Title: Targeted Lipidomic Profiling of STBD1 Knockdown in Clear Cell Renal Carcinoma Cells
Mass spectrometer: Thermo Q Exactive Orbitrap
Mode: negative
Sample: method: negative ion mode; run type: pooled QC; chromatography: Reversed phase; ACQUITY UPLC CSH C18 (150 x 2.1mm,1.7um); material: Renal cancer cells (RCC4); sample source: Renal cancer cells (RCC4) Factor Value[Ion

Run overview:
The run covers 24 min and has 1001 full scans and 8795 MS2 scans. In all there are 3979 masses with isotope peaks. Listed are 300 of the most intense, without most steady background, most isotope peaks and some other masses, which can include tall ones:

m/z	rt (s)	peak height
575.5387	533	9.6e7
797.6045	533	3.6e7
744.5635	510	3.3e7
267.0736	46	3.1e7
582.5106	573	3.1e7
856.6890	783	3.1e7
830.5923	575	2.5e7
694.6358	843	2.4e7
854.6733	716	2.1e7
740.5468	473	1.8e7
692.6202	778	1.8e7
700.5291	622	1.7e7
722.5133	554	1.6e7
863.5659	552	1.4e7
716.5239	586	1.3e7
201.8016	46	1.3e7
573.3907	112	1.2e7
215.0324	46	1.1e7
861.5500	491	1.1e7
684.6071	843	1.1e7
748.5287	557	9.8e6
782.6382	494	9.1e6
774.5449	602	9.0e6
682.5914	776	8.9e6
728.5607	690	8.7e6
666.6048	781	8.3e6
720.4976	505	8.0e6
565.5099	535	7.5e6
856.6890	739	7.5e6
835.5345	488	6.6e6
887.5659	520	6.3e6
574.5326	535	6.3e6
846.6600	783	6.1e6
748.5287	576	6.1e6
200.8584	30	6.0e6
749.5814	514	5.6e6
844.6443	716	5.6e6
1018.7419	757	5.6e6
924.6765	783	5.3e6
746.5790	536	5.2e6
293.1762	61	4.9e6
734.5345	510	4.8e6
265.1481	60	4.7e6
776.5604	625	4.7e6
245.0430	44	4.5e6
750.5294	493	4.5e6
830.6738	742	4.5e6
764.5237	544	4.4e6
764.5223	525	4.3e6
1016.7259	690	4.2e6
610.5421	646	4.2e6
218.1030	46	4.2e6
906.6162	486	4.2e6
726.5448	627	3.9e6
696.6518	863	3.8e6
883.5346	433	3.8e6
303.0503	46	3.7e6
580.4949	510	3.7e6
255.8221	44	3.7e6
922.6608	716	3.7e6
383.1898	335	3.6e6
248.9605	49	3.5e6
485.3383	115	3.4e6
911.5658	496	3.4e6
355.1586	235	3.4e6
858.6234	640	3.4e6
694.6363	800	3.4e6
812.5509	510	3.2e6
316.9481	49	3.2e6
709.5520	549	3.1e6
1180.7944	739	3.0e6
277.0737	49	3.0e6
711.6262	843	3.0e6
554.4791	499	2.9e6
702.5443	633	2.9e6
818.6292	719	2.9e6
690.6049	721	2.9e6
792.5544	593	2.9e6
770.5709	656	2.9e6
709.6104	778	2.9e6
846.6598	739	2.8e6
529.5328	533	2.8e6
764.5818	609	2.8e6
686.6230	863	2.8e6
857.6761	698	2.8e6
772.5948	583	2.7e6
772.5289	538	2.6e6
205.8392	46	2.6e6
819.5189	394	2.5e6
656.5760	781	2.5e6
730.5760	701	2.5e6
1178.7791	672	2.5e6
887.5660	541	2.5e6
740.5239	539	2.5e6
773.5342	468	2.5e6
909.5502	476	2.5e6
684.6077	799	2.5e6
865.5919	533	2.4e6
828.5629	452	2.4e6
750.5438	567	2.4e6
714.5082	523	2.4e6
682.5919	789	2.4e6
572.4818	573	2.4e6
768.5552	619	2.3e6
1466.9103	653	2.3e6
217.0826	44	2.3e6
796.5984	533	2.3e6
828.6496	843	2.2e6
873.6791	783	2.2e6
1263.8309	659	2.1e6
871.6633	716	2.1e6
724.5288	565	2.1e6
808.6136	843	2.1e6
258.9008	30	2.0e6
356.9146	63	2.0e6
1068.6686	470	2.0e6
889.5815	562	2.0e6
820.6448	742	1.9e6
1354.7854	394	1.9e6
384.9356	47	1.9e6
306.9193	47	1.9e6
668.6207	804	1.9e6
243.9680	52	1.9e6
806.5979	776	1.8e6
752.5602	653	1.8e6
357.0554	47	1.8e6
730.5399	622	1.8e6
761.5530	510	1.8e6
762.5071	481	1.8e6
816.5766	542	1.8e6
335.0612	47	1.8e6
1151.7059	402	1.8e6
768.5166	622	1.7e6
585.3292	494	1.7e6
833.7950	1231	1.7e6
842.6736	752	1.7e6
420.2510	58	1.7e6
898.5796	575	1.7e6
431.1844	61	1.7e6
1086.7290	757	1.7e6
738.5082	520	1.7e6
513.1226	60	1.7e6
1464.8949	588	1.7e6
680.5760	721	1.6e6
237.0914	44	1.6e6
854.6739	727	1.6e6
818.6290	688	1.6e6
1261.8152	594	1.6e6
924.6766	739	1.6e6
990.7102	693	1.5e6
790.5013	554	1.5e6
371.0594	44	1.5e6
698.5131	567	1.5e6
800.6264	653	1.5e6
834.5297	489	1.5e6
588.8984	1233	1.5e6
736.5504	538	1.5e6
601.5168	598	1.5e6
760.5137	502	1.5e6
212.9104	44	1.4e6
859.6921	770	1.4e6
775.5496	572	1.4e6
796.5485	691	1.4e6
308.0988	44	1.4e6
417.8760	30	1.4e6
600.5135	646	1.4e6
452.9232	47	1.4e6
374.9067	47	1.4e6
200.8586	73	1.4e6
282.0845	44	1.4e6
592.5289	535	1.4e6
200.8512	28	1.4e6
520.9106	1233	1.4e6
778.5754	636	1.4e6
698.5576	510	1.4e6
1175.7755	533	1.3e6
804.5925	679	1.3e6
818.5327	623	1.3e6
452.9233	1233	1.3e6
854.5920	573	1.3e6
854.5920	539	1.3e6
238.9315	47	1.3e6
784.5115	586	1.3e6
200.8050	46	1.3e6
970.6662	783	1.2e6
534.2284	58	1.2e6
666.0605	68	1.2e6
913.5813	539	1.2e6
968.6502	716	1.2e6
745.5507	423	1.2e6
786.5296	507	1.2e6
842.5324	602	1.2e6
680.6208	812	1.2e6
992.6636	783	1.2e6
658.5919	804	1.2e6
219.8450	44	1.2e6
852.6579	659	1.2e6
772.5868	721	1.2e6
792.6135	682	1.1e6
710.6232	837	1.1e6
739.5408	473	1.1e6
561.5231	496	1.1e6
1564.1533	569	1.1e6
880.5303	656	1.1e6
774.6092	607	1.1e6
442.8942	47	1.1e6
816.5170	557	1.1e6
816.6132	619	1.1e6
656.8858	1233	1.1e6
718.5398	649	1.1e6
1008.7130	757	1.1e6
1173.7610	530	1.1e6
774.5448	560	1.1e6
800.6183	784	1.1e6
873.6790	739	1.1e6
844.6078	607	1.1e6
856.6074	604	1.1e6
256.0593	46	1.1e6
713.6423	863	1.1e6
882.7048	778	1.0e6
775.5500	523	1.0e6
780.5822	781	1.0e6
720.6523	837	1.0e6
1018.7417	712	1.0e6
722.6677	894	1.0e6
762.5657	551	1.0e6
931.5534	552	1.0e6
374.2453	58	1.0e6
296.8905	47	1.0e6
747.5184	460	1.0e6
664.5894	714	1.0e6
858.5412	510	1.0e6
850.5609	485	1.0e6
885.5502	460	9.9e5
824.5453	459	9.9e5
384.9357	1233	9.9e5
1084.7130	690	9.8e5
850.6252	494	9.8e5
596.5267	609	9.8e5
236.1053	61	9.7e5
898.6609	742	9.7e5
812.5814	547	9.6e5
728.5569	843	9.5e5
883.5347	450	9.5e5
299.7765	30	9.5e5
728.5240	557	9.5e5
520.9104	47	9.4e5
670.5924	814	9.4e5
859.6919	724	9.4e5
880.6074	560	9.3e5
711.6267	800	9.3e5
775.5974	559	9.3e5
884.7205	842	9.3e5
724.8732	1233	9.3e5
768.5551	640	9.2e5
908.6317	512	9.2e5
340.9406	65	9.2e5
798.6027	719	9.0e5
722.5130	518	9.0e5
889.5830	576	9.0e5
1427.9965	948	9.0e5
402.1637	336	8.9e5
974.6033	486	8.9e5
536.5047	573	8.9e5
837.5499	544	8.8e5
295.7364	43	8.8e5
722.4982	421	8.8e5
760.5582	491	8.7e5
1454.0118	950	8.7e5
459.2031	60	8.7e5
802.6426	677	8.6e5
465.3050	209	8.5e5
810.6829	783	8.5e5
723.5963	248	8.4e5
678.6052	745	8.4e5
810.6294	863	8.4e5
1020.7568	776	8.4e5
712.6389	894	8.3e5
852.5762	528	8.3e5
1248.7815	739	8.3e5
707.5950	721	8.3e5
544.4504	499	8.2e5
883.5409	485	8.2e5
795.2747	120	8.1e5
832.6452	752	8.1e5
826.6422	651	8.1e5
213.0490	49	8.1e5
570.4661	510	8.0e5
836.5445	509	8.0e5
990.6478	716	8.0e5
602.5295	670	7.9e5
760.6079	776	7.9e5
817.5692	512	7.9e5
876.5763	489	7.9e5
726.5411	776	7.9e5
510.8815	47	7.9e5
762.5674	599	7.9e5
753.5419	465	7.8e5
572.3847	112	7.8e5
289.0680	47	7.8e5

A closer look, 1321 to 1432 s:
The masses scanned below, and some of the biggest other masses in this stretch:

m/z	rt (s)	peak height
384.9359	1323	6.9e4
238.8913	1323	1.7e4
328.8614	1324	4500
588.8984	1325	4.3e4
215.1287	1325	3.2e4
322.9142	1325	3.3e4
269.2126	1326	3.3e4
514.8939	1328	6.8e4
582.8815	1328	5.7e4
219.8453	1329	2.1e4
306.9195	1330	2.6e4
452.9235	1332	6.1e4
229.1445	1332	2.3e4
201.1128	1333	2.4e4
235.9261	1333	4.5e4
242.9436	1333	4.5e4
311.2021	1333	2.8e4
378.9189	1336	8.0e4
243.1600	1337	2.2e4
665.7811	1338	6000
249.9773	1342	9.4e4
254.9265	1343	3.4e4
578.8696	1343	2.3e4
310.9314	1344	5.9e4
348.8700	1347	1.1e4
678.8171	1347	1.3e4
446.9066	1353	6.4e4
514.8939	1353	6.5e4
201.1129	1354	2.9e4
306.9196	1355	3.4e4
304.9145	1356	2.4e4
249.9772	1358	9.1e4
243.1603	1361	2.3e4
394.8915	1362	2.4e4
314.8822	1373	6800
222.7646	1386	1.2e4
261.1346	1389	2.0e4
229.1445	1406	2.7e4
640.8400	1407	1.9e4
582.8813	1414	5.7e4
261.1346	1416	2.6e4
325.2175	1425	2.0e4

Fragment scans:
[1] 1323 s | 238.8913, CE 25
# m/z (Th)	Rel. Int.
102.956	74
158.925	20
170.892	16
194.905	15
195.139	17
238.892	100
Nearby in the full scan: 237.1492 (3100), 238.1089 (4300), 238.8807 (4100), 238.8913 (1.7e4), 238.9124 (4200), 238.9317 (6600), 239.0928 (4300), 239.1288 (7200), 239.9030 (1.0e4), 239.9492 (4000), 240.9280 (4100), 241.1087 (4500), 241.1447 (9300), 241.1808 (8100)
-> Likely inorganic or metal-containing ion. (p = 0.80) The spectrum may be mixed.

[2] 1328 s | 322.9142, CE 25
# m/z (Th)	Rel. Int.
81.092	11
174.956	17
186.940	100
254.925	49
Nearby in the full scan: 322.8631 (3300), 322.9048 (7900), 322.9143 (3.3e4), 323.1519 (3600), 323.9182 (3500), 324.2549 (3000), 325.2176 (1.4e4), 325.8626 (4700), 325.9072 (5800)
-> Reads as salt cluster ion (C2H6O7F3Na2K2-). (p = 0.97)

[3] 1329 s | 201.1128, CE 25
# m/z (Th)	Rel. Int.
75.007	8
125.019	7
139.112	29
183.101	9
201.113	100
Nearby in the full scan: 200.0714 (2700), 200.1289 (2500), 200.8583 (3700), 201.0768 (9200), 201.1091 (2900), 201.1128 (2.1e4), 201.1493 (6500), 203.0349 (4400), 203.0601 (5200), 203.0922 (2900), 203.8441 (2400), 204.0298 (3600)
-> Ion C10H17O4-, likely [M-H]- of C10H18O4; structure open. This scan alone may not settle the call. (p = 0.72) The spectrum may be mixed.
Assigned peaks: m/z 139.112 C9H15O- | m/z 201.113 C10H17O4- (precursor)

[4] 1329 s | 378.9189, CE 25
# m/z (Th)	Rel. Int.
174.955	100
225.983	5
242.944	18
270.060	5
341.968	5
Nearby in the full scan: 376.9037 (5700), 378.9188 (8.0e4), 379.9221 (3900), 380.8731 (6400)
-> Likely inorganic or metal-containing ion. (p = 0.65)

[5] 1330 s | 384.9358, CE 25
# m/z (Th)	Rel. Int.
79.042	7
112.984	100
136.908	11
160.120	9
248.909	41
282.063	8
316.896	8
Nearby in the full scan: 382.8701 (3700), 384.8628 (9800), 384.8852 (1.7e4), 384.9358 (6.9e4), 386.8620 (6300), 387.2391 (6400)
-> Reads as salt cluster ion (C6O6F9Na2-). (p = 0.94)

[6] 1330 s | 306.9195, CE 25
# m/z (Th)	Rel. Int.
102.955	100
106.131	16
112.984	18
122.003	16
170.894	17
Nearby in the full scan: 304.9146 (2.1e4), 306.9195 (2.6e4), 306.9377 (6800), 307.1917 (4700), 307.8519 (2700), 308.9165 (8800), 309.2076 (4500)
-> Likely inorganic or metal-containing ion. (p = 0.65)

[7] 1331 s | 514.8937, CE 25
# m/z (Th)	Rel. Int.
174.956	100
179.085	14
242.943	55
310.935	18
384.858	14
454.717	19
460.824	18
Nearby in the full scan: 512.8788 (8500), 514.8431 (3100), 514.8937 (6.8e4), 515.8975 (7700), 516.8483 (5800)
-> Likely inorganic or metal-containing ion. (p = 0.80)

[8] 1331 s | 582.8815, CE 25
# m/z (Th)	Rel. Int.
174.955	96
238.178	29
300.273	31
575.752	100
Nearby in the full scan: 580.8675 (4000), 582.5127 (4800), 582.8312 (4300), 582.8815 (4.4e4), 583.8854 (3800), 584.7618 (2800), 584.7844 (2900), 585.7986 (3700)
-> Likely inorganic or metal-containing ion. (p = 0.65)

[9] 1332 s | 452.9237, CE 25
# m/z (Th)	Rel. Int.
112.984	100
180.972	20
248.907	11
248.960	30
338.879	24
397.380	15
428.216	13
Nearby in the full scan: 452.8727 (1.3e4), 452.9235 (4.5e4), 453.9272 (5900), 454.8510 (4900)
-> Likely inorganic or metal-containing ion. (p = 0.80)

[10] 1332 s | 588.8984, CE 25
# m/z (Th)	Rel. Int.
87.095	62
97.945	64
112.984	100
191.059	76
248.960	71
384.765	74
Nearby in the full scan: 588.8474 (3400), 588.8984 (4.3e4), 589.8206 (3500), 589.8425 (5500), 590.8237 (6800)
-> Likely inorganic or metal-containing ion. (p = 0.65)

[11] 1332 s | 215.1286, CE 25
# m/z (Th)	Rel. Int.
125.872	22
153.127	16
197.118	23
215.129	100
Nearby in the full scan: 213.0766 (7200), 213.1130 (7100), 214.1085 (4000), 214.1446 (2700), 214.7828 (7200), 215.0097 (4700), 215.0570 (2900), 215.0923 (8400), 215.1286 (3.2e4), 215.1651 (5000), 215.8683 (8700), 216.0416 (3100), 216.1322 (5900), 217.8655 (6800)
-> Ion C11H19O4-, likely [M-H]- of C11H20O4; structure open. (p = 0.81).
Assigned peaks: m/z 153.127 C10H17O- | m/z 197.118 C11H17O3- | m/z 215.129 C11H19O4- (precursor)

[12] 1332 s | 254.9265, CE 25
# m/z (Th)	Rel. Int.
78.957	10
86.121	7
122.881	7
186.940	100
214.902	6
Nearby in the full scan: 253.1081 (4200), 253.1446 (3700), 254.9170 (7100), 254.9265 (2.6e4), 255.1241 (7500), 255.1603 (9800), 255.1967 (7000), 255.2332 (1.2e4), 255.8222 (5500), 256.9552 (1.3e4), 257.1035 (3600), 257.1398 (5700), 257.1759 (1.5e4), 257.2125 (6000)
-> Likely inorganic or metal-containing ion. (p = 0.65) The spectrum may be mixed.

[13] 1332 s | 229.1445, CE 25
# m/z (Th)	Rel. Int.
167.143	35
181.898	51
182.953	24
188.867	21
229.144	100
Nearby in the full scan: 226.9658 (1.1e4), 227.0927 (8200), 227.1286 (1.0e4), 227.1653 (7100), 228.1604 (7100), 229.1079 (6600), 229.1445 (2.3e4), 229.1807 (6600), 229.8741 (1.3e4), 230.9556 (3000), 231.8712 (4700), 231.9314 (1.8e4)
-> Ion formula probably C12H21O4-.

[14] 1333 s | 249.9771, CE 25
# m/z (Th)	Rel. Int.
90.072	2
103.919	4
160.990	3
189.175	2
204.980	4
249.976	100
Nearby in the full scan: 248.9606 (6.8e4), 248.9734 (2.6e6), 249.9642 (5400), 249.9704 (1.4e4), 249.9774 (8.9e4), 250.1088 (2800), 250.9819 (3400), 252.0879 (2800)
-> Likely inorganic or metal-containing ion. This scan alone may not settle the call. (p = 0.78)

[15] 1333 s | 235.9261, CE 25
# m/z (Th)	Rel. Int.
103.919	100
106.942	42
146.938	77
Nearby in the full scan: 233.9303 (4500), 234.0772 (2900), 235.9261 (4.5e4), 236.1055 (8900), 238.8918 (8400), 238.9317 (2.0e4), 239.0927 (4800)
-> Likely inorganic or metal-containing ion. This scan alone may not settle the call. (p = 0.78)

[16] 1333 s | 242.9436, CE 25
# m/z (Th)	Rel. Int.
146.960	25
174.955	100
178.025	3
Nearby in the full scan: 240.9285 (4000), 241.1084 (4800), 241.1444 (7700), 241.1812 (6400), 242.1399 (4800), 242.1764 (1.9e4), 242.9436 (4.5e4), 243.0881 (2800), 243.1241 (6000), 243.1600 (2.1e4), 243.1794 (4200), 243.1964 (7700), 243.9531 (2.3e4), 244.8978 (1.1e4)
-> Likely inorganic or metal-containing ion. This scan alone may not settle the call. (p = 0.78)

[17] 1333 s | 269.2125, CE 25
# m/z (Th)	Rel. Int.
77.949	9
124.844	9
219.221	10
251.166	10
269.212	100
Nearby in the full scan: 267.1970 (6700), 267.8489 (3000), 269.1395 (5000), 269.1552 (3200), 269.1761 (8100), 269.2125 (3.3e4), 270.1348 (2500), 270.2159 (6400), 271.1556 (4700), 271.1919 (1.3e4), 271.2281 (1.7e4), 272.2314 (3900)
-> Ion formula probably C16H29O3-. This scan alone may not settle the call.

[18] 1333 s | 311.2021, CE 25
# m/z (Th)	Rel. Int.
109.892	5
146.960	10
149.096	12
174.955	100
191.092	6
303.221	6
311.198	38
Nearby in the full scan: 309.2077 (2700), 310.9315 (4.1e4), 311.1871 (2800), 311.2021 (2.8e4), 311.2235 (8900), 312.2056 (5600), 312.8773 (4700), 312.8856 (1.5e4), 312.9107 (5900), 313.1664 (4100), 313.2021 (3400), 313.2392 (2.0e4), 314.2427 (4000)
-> Ion formula probably C21H27O2-. Much of the strong signal is not assigned to this ion. The spectrum may be mixed.

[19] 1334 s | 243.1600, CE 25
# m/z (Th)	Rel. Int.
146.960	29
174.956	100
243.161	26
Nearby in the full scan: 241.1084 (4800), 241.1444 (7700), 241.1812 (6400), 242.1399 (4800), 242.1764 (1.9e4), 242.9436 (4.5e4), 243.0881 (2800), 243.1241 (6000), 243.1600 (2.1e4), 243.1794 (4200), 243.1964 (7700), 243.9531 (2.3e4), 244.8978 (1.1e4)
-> Ion formula probably C13H23O4-. Much of the strong signal is not assigned to this ion. The spectrum may be mixed.

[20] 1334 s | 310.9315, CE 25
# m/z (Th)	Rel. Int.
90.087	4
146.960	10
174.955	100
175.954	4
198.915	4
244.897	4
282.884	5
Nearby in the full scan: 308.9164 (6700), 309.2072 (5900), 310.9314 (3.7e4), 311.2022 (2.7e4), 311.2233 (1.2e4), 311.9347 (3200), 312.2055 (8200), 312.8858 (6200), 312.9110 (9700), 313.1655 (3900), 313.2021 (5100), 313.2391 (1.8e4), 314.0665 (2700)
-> Likely inorganic or metal-containing ion. (p = 0.65) The spectrum may be mixed.

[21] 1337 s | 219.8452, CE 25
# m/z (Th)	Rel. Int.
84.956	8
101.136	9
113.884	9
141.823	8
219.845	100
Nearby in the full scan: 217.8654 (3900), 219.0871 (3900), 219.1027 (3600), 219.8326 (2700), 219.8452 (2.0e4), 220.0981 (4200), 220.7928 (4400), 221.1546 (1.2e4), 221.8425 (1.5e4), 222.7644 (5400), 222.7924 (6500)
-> Likely inorganic or metal-containing ion. (p = 0.65)

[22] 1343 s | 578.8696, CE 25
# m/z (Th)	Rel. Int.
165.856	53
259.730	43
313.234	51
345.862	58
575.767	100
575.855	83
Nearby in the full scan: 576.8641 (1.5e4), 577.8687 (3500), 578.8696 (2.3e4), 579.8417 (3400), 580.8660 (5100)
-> Likely inorganic or metal-containing ion. (p = 0.65)

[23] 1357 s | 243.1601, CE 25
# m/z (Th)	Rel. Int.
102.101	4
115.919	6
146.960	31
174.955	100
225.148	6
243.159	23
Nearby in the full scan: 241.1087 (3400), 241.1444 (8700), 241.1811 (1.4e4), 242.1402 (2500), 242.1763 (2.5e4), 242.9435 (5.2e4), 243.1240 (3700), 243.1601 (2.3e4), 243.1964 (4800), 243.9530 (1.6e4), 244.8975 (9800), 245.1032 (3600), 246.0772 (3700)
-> Ion formula probably C13H23O4-. Much of the strong signal is not assigned to this ion. The spectrum may be mixed.

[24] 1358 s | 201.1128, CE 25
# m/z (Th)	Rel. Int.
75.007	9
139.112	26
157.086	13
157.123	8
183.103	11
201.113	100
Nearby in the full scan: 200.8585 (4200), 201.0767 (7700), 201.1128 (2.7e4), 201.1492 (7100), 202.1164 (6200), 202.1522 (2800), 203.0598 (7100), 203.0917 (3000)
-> [M-H]- of C10H18O4; best candidate, uncertain: Sebacic acid, O=C(O)CCCCCCCCC(=O)O. (p = 0.54).
Assigned peaks: m/z 139.112 C9H15O- | m/z 157.123 C9H17O2- | m/z 183.103 C10H15O3- | m/z 201.113 C10H17O4- (precursor)
Structure candidates for C10H18O4 [M-H]-, most likely first: Sebacic acid, O=C(O)CCCCCCCCC(=O)O: 0.54 | other: 0.46

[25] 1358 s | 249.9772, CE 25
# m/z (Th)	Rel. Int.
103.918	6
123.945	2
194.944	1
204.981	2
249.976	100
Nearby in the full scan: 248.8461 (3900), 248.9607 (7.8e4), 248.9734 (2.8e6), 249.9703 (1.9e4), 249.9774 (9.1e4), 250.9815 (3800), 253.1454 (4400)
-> Likely inorganic or metal-containing ion. This scan alone may not settle the call. (p = 0.78)

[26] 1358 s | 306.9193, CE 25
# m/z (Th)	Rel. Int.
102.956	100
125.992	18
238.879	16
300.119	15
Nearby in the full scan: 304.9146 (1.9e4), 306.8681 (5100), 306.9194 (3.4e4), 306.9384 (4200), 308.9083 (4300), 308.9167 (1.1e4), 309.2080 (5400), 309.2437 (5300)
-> Likely inorganic or metal-containing ion. (p = 0.65)

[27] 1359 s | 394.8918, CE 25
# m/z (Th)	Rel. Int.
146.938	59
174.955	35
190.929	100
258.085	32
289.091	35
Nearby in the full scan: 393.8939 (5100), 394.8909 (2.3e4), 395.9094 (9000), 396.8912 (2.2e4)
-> Likely inorganic or metal-containing ion. (p = 0.65)

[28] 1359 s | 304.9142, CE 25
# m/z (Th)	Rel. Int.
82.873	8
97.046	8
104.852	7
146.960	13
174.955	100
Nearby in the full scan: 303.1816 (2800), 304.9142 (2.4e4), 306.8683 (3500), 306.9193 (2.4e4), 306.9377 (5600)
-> Likely inorganic or metal-containing ion. (p = 0.65)

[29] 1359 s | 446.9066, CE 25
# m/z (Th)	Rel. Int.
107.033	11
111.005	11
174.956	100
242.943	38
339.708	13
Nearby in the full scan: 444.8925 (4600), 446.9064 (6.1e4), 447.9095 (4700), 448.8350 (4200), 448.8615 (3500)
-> Likely inorganic or metal-containing ion. (p = 0.65)

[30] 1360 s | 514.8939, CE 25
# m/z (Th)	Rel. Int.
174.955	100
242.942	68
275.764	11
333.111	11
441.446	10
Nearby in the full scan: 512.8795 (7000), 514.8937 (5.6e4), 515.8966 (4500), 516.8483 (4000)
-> Likely inorganic or metal-containing ion. (p = 0.65)

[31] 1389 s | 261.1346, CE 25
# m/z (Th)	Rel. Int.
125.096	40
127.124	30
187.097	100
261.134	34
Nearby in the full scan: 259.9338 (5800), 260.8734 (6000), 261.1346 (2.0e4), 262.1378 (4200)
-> Composition C12H21O6-; not identified further. (p = 0.94).
Assigned peaks: m/z 125.096 C8H13O- | m/z 187.097 C9H15O4- | m/z 261.134 C12H21O6- (precursor)

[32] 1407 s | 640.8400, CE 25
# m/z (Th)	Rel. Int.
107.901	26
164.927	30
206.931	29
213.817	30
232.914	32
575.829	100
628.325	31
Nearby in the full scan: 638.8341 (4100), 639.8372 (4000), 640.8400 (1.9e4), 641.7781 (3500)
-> Likely inorganic or metal-containing ion. (p = 0.65)

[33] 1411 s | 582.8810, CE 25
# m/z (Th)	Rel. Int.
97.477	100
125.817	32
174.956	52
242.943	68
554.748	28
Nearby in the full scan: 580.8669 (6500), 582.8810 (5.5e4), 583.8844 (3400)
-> Likely inorganic or metal-containing ion. This scan alone may not settle the call. (p = 0.78)

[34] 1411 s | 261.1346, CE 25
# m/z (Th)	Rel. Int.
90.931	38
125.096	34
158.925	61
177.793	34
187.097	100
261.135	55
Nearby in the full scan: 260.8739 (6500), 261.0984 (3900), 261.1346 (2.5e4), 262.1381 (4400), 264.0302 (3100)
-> Ion formula probably C12H21O6-. (p = 0.90).
Assigned peaks: m/z 125.096 C8H13O- | m/z 187.097 C9H15O4- | m/z 261.135 C12H21O6- (precursor)

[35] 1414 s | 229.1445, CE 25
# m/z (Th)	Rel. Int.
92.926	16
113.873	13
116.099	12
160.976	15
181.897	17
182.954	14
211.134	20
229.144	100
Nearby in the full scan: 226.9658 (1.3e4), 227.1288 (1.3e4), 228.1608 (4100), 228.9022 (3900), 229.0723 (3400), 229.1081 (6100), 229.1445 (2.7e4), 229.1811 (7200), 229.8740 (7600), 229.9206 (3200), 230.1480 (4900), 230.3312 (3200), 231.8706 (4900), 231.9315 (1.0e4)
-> Composition C12H21O4-; not identified further. This scan alone may not settle the call.

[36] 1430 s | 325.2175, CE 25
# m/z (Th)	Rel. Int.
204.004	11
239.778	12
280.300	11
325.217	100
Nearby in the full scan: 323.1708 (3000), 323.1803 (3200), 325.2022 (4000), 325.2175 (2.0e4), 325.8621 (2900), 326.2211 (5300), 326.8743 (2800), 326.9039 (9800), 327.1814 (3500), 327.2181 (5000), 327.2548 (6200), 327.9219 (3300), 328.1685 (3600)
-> Ion formula probably C22H29O2-.

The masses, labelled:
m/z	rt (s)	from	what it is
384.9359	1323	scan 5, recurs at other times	probably a salt cluster ion (perhaps background, or a peak's tail)
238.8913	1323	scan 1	probably an inorganic or metal-containing ion
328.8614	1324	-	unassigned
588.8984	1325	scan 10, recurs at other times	probably an inorganic or metal-containing ion (perhaps background, or a peak's tail)
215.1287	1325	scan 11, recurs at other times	probably C11H20O4 [M-H]- (perhaps background, or a peak's tail)
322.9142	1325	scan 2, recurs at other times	probably a salt cluster ion (perhaps background, or a peak's tail)
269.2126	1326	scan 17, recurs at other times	tentatively C16H29O3- (perhaps background, or a peak's tail)
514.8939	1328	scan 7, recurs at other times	probably an inorganic or metal-containing ion (perhaps background, or a peak's tail)
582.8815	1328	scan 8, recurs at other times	probably an inorganic or metal-containing ion (perhaps background, or a peak's tail)
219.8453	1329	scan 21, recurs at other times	probably an inorganic or metal-containing ion (perhaps background, or a peak's tail)
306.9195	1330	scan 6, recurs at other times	probably an inorganic or metal-containing ion (perhaps background, or a peak's tail)
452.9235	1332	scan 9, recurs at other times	probably an inorganic or metal-containing ion (perhaps background, or a peak's tail)
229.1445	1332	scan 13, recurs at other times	tentatively C12H21O4- (perhaps background, or a peak's tail)
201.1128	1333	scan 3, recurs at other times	probably C10H18O4 [M-H]- (the spectrum may be mixed) (perhaps background, or a peak's tail)
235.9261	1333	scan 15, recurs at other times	probably an inorganic or metal-containing ion (perhaps background, or a peak's tail)
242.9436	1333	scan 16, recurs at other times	probably an inorganic or metal-containing ion (perhaps background, or a peak's tail)
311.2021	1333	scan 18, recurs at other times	tentatively C21H27O2- (the spectrum may be mixed) (perhaps background, or a peak's tail)
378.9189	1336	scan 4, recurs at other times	probably an inorganic or metal-containing ion (perhaps background, or a peak's tail)
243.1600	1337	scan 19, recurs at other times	tentatively C13H23O4- (the spectrum may be mixed) (perhaps background, or a peak's tail)
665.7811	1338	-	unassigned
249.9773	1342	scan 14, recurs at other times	probably an inorganic or metal-containing ion (perhaps background, or a peak's tail)
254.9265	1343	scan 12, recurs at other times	probably an inorganic or metal-containing ion (perhaps background, or a peak's tail)
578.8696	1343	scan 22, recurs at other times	probably an inorganic or metal-containing ion (perhaps background, or a peak's tail)
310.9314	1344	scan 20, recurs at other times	probably an inorganic or metal-containing ion (perhaps background, or a peak's tail)
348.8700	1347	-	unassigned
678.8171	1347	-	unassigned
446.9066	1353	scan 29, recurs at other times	probably an inorganic or metal-containing ion (perhaps background, or a peak's tail)
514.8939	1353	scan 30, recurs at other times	probably an inorganic or metal-containing ion (perhaps background, or a peak's tail)
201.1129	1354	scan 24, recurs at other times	tentatively Sebacic acid, C10H18O4 [M-H]- (perhaps background, or a peak's tail)
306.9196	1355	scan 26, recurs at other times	probably an inorganic or metal-containing ion (perhaps background, or a peak's tail)
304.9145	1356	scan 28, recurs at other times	probably an inorganic or metal-containing ion (perhaps background, or a peak's tail)
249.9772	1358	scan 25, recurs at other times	probably an inorganic or metal-containing ion (perhaps background, or a peak's tail)
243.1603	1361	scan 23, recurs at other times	tentatively C13H23O4- (the spectrum may be mixed) (perhaps background, or a peak's tail)
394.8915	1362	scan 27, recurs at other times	probably an inorganic or metal-containing ion (perhaps background, or a peak's tail)
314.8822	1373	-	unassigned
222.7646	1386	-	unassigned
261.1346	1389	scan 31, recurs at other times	C12H21O6- (perhaps background, or a peak's tail)
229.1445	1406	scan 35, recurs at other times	probably C12H21O4- (perhaps background, or a peak's tail)
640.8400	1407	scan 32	probably an inorganic or metal-containing ion
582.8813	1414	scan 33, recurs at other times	probably an inorganic or metal-containing ion (perhaps background, or a peak's tail)
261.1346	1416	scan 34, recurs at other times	tentatively C12H21O6- (perhaps background, or a peak's tail)
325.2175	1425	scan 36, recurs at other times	tentatively C22H29O2- (perhaps background, or a peak's tail)